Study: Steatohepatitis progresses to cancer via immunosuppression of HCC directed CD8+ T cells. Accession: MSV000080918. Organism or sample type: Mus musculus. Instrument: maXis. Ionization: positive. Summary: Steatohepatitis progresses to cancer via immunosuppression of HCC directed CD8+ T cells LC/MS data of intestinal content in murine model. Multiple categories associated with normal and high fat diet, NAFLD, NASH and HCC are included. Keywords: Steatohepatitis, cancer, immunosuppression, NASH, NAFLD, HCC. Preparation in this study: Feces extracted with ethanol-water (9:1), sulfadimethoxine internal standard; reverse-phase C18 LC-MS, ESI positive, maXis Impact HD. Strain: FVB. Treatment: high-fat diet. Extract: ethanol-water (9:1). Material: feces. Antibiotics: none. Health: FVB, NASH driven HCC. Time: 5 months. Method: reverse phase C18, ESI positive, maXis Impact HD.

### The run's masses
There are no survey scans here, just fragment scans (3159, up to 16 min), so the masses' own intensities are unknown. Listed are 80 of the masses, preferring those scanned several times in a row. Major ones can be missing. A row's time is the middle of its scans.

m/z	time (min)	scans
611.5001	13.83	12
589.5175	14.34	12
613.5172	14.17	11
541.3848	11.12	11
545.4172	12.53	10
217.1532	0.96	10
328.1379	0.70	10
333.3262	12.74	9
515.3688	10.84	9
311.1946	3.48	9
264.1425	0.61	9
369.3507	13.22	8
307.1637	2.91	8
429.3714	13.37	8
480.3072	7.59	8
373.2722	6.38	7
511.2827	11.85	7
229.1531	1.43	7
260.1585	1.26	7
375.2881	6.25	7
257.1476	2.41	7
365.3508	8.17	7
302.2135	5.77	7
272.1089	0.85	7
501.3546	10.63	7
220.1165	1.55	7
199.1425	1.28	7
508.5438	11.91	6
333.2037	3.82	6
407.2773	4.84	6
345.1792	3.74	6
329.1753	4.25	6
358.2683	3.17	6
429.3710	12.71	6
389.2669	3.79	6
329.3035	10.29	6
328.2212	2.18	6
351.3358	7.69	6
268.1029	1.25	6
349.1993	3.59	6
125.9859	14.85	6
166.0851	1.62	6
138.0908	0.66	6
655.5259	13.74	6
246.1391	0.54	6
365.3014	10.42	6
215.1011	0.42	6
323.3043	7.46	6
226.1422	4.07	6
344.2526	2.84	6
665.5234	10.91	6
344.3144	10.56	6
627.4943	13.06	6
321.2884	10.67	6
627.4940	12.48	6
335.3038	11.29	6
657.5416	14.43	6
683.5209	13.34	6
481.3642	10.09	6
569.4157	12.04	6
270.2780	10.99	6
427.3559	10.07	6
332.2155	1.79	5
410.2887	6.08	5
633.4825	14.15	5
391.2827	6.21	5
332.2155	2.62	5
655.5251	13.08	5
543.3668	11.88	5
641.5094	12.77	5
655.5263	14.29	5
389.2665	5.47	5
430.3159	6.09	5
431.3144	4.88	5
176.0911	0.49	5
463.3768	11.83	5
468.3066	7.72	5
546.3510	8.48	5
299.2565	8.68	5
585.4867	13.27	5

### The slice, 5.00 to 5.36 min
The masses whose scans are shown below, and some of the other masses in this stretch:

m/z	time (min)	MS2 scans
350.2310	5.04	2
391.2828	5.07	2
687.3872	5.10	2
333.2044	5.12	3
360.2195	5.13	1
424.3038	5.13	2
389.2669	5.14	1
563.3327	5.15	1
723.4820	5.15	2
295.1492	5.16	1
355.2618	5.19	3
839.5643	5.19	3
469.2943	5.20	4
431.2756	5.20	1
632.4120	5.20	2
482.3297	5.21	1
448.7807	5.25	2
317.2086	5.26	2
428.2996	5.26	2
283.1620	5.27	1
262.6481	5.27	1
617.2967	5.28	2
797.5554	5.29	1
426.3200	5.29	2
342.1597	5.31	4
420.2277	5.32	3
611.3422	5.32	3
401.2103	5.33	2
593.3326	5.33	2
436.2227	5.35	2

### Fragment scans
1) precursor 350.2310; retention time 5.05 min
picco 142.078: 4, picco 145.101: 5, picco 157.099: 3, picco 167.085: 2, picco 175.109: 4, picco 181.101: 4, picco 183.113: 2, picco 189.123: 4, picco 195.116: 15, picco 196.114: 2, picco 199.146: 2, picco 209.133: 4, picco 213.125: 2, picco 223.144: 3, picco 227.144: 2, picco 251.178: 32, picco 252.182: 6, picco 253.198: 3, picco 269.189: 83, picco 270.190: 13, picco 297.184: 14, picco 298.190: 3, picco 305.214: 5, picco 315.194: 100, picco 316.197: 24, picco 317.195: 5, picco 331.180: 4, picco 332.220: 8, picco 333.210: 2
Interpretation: Tentatively CC(C)(O)c1ccc2c(c1)C(O)CC1C(C)(C(=O)O)CCCC21C or a related isomer (C20H28O4, [M+NH4]+).
Structure candidates for C20H28O4 [M+NH4]+, most likely first:
CC(C)(O)c1ccc2c(c1)C(O)CC1C(C)(C(=O)O)CCCC21C (27%)
CC(CO)c1ccc2c(c1)C(O)CC1C(C)(C(=O)O)CCCC21C (12%)
1beta,7beta-Dihydroxydehydroabietic acid, CC(C)c1ccc2c(c1)C(O)CC1C(C)(C(=O)O)CCC(O)C21C (5%)
CC(C)(O)c1ccc2c(c1)CCC1C(C)(C(=O)O)CCC(O)C21C (3%)
CC(O)(CO)c1ccc2c(c1)CCC1C(C)(C(=O)O)CCCC21C (3%)
none of these (50%)
Assigned peaks:
145.101 C11H13+
251.178 C19H23+
269.189 C19H25O+
297.184 C20H25O2+ (2 H2O + NH3 lost)
315.194 C20H27O3+ (H2O + NH3 lost)
332.220 C20H30NO3+ (H2O lost)

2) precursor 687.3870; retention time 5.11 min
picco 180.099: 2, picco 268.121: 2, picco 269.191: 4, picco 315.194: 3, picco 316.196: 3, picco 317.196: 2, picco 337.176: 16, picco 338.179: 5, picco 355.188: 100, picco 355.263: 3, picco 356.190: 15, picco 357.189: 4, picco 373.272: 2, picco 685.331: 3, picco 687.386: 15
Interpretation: Elutes with scan 1, and the two masses fit one molecule, C20H28O4, as [M+NH4]+ there and [2M+Na]+ here. That would make the ion C40H56NaO8+.

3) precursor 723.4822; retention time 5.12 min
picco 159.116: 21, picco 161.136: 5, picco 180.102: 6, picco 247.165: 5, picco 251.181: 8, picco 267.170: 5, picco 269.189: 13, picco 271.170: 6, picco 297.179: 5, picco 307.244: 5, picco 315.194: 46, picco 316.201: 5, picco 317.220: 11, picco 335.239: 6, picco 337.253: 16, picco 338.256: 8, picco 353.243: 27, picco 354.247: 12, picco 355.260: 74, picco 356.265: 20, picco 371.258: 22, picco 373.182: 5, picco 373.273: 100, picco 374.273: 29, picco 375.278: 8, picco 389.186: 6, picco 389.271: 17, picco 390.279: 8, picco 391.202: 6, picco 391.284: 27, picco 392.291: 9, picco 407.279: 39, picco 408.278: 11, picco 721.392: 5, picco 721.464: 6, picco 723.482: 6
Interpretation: Ion formula probably C42H68NaO8+. This scan alone may not settle the call.
Assigned peaks:
159.116 C12H15+
247.165 C14H24NaO2+
267.170 C17H24NaO+
271.170 C18H23O2+
335.239 C17H35O6+
337.253 C24H33O+
371.258 C24H35O3+
391.284 C24H39O4+
723.482 C42H68NaO8+ (precursor)

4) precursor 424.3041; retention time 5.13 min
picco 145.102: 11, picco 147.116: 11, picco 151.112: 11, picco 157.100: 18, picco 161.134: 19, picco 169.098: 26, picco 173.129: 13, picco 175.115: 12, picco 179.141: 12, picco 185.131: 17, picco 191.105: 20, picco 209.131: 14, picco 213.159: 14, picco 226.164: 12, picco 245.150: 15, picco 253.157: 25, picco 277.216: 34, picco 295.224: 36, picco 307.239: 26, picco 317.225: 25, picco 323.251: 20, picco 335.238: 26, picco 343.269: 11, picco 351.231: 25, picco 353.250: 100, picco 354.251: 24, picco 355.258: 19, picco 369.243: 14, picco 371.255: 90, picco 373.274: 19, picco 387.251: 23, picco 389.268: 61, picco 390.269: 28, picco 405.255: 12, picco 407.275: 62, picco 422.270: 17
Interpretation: Ion C24H42NO5+, likely [M+NH4]+ of C24H38O5; structure open.

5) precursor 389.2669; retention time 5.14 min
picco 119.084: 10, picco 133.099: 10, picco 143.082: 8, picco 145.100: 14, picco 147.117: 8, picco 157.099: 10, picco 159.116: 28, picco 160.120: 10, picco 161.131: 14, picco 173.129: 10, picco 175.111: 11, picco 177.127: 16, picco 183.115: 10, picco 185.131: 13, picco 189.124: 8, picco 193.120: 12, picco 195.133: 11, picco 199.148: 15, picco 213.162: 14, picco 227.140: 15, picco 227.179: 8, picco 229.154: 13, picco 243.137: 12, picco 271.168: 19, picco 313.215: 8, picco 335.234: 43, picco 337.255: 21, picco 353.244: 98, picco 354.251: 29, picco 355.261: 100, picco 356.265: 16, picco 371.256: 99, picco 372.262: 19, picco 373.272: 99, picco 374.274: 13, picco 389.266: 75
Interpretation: Appears at about the same time as scan 4, and together they fit one molecule, C24H38O5, as [M+NH4]+ there and [M+H-H2O]+ here. So this ion is probably C24H37O4+.
Assigned peaks:
119.084 C9H11+
145.100 C11H13+
147.117 C11H15+
159.116 C12H15+
161.131 C12H17+
175.111 C12H15O+
177.127 C12H17O+
183.115 C14H15+
185.131 C14H17+
193.120 C12H17O2+
199.148 C15H19+
213.162 C16H21+
227.140 C16H19O+
227.179 C17H23+
243.137 C16H19O2+
271.168 C18H23O2+
313.215 C21H29O2+ (C3H8O2 lost)
335.234 C24H31O+ (3 H2O lost)
353.244 C24H33O2+ (2 H2O lost)
371.256 C24H35O3+ (H2O lost)
389.266 C24H37O4+ (precursor)

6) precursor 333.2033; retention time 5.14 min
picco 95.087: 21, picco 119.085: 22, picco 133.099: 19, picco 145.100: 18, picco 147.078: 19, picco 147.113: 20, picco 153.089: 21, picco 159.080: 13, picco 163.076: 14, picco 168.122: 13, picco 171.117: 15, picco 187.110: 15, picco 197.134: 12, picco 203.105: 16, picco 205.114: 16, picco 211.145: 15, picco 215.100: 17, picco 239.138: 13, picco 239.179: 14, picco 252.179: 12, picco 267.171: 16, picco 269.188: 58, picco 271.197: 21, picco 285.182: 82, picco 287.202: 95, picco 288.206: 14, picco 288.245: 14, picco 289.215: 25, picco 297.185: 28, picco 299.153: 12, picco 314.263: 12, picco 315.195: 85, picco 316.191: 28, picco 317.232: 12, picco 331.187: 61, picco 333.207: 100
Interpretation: Ion C20H29O4+, likely [M+H]+ of C20H28O4; structure open.
Assigned peaks:
119.085 C9H11+
145.100 C11H13+
153.089 C9H13O2+
159.080 C11H11O+
163.076 C10H11O2+
171.117 C13H15+
187.110 C13H15O+
203.105 C13H15O2+
239.179 C18H23+ (C2H6O4 lost)
269.188 C19H25O+ (CH2O2 + H2O lost)
285.182 C19H25O2+ (CH4O2 lost)
287.202 C19H27O2+ (CH2O2 lost)
289.215 C19H29O2+ (CO2 lost)
297.185 C20H25O2+ (2 H2O lost)
315.195 C20H27O3+ (H2O lost)
333.207 C20H29O4+ (precursor)

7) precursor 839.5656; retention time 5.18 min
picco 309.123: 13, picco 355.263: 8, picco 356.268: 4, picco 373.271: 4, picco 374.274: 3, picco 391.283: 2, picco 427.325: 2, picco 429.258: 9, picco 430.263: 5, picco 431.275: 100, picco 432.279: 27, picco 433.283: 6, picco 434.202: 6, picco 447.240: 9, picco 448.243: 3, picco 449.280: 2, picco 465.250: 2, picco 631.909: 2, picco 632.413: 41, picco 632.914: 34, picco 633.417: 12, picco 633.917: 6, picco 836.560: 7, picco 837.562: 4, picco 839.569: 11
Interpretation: The ion is C48H80NaO10+.

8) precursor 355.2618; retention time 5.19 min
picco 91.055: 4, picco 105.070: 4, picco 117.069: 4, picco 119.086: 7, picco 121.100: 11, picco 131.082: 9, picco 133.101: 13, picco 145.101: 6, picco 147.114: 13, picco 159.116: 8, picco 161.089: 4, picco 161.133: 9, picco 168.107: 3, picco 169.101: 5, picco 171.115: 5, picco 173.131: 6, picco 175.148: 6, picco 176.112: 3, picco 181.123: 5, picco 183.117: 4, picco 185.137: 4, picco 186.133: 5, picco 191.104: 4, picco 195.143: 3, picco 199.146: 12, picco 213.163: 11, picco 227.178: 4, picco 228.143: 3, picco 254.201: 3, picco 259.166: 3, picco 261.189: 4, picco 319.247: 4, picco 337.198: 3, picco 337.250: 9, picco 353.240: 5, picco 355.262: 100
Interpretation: The ion is C24H35O2+. May be an in-source fragment.
Assigned peaks:
91.055 C7H7+
105.070 C8H9+
117.069 C9H9+
121.100 C9H13+
133.101 C10H13+
145.101 C11H13+
159.116 C12H15+
161.133 C12H17+
169.101 C13H13+
171.115 C13H15+
173.131 C13H17+
175.148 C13H19+
181.123 C11H17O2+
183.117 C14H15+
199.146 C15H19+
213.163 C16H21+
227.178 C17H23+
337.250 C24H33O+ (H2O lost)
355.262 C24H35O2+ (precursor)

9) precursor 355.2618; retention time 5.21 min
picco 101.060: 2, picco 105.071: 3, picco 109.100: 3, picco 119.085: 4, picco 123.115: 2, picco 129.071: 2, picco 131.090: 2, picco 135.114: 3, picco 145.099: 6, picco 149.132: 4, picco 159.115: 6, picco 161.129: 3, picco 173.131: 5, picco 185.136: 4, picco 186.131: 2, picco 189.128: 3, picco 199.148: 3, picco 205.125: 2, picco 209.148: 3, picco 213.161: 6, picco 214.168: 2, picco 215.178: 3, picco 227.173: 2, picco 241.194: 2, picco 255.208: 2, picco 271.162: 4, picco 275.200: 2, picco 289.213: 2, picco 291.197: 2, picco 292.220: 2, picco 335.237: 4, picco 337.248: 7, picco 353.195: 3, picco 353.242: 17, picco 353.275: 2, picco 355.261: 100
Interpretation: The ion is C24H35O2+. May be an in-source fragment.

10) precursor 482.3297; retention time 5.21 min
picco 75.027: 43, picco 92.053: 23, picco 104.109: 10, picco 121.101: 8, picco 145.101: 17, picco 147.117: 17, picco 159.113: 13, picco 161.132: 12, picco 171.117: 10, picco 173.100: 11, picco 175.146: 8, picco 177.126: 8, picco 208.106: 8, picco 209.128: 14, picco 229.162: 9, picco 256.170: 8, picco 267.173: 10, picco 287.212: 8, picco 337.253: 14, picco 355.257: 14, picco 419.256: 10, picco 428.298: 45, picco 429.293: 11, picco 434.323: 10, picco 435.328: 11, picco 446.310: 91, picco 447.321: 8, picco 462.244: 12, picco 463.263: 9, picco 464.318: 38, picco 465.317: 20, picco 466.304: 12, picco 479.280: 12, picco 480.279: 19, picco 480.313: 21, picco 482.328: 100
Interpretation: Tentatively CSCCNC(=O)CCC(C)C1CCC2C3C(O)CC4CC(O)CCC4(C)C3CC(O)C12C or a related isomer (C27H47NO4S, [M+H]+). This scan alone may not settle the call.
Structure candidates for C27H47NO4S [M+H]+, most likely first:
CSCCNC(=O)CCC(C)C1CCC2C3C(O)CC4CC(O)CCC4(C)C3CC(O)C12C (33%)
CSCCNC(=O)CCC(C)C1CCC2C3C(O)C(O)C4CC(O)CCC4(C)C3CCC12C (10%)
none of these (57%)
Assigned peaks:
75.027 C3H7S+
92.053 C3H10NS+
121.101 C9H13+
145.101 C11H13+
147.117 C11H15+
161.132 C12H17+
171.117 C13H15+
173.100 C9H17OS+
175.146 C13H19+
177.126 C12H17O+
229.162 C13H25OS+
256.170 C17H22NO+
428.298 C27H42NOS+ (3 H2O lost)
434.323 C26H44NO4+ (CH4S lost)
446.310 C27H44NO2S+ (2 H2O lost)
464.318 C27H46NO3S+ (H2O lost)
482.328 C27H48NO4S+ (precursor)

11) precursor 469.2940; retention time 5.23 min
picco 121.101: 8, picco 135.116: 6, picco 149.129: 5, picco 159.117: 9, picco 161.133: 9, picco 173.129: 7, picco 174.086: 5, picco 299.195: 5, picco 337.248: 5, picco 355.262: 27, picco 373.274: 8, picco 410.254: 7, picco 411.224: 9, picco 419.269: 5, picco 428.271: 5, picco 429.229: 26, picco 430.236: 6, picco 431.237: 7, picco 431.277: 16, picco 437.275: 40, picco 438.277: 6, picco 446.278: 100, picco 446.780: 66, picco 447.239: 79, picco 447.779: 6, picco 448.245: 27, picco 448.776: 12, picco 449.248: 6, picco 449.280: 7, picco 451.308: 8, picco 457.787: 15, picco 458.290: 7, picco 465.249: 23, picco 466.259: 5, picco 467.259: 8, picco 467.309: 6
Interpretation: Fragments with one fitting formula: 161.133 C12H17+, 159.117 C12H15+, 121.101 C9H13+.

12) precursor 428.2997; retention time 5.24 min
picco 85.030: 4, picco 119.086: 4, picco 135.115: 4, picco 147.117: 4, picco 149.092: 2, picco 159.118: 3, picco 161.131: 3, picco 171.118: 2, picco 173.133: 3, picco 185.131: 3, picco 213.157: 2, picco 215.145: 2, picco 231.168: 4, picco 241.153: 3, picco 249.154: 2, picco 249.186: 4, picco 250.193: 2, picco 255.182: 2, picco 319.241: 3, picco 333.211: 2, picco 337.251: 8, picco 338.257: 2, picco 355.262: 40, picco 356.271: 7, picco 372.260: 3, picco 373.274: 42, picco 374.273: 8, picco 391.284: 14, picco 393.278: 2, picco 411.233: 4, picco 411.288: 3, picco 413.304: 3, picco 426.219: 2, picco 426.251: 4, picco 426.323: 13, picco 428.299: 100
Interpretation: Ion formula probably C23H42NO6+. This scan alone may not settle the call. Much of the strong signal is not assigned to this ion.

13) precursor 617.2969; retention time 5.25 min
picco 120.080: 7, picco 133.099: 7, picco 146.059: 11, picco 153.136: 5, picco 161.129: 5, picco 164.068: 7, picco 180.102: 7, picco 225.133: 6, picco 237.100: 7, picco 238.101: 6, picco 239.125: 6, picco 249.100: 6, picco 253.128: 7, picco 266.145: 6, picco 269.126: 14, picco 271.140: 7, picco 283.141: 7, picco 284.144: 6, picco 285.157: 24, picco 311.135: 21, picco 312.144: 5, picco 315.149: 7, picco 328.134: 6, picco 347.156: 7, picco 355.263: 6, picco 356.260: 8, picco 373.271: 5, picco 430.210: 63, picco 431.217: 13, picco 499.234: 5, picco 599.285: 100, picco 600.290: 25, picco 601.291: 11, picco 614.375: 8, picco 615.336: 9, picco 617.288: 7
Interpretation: Tentative formulas, best first: C37H42N2NaO5+, score 0.10. Mass differences fit H2O to 599.285. Fragments with one fitting formula: 120.080 C8H10N+.

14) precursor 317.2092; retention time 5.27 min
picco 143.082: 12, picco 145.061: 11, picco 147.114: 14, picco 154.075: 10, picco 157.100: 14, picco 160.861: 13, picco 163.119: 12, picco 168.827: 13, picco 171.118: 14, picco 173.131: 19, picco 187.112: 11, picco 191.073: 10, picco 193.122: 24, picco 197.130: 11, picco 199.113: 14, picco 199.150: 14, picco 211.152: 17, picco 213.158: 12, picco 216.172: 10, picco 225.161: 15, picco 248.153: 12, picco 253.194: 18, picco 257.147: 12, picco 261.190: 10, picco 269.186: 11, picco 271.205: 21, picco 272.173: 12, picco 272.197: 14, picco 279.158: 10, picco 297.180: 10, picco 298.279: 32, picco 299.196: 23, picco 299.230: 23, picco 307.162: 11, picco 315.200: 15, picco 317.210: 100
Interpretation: Ion C20H29O3+, likely [M+H]+ of C20H28O3; structure open.

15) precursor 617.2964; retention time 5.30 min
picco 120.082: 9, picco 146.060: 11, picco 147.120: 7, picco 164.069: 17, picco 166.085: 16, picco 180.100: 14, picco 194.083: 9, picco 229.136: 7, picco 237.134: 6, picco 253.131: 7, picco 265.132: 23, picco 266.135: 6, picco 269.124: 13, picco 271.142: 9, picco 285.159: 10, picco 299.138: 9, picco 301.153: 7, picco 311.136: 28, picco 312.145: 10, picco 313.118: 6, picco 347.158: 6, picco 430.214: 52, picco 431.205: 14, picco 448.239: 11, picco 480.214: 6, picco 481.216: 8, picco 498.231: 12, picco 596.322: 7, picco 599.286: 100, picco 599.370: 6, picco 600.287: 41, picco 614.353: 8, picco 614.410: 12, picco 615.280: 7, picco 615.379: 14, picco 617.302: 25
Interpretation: Formula only (level 4): C32H39F3N4O5, [M+H]+.
Assigned peaks:
120.082 C5H11FNO+
164.069 C9H10NO2+
166.085 C9H12NO2+
599.286 C32H38F3N4O4+ (H2O lost)

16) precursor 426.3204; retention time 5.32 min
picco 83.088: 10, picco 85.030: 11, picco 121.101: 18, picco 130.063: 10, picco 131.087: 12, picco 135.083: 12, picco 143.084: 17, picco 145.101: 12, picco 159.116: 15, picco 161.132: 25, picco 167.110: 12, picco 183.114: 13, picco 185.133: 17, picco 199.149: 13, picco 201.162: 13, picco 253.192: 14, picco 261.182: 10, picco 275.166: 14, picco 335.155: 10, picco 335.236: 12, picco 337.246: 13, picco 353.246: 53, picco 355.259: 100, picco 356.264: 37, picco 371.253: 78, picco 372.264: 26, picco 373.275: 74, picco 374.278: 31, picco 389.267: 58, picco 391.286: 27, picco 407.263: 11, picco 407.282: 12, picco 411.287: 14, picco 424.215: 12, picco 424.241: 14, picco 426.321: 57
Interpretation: [M+NH4]+ of C24H40O5; probably cholic acid, CC(CCC(=O)O)C1CCC2C3C(O)CC4CC(O)CCC4(C)C3CC(O)C12C or a near isomer.

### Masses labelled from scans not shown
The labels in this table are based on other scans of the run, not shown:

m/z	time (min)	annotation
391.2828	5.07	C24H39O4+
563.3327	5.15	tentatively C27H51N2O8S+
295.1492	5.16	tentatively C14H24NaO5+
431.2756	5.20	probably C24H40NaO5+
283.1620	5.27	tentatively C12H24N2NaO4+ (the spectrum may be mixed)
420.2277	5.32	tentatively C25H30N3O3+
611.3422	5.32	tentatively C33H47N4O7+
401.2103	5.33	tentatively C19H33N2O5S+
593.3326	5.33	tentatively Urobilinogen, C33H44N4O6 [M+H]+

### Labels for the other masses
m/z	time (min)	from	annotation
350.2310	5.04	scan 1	tentatively CC(C)(O)c1ccc2c(c1)C(O)CC1C(C)(C(=O)O)CCCC21C or an isomer, C20H28O4 [M+NH4]+
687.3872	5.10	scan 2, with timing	probably [2M+Na]+ of the molecule that gives 350.2310 (C20H28O4)
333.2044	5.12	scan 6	probably C20H28O4 [M+H]+
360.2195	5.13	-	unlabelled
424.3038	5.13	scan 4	probably C24H38O5 [M+NH4]+
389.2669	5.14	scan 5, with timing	probably [M+H-H2O]+ of the molecule that gives 424.3038 (C24H38O5)
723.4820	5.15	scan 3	tentatively C42H68NaO8+
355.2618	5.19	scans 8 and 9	C24H35O2+
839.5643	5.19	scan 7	probably C48H80NaO10+
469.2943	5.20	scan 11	unlabelled
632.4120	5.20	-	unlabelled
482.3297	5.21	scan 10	tentatively CSCCNC(=O)CCC(C)C1CCC2C3C(O)CC4CC(O)CCC4(C)C3CC(O)C12C or an isomer, C27H47NO4S [M+H]+
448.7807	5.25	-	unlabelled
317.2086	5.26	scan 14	probably C20H28O3 [M+H]+
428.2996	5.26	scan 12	tentatively C23H42NO6+ (the spectrum may be mixed)
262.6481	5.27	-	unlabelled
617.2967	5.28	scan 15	probably C32H39F3N4O5 [M+H]+
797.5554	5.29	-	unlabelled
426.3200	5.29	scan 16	likely cholic acid or an isomer, C24H40O5 [M+NH4]+
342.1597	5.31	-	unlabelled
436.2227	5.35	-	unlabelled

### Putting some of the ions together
- At 5.04 min, 2 masses probably come from one molecule, tentatively CC(C)(O)c1ccc2c(c1)C(O)CC1C(C)(C(=O)O)CCCC21C or an isomer (C20H28O4): 350.2310 [M+NH4]+ and 687.3872 [2M+Na]+.
- At 5.13 min, 2 masses probably come from one molecule, C24H38O5: 424.3038 [M+NH4]+ and 389.2669 [M+H-H2O]+.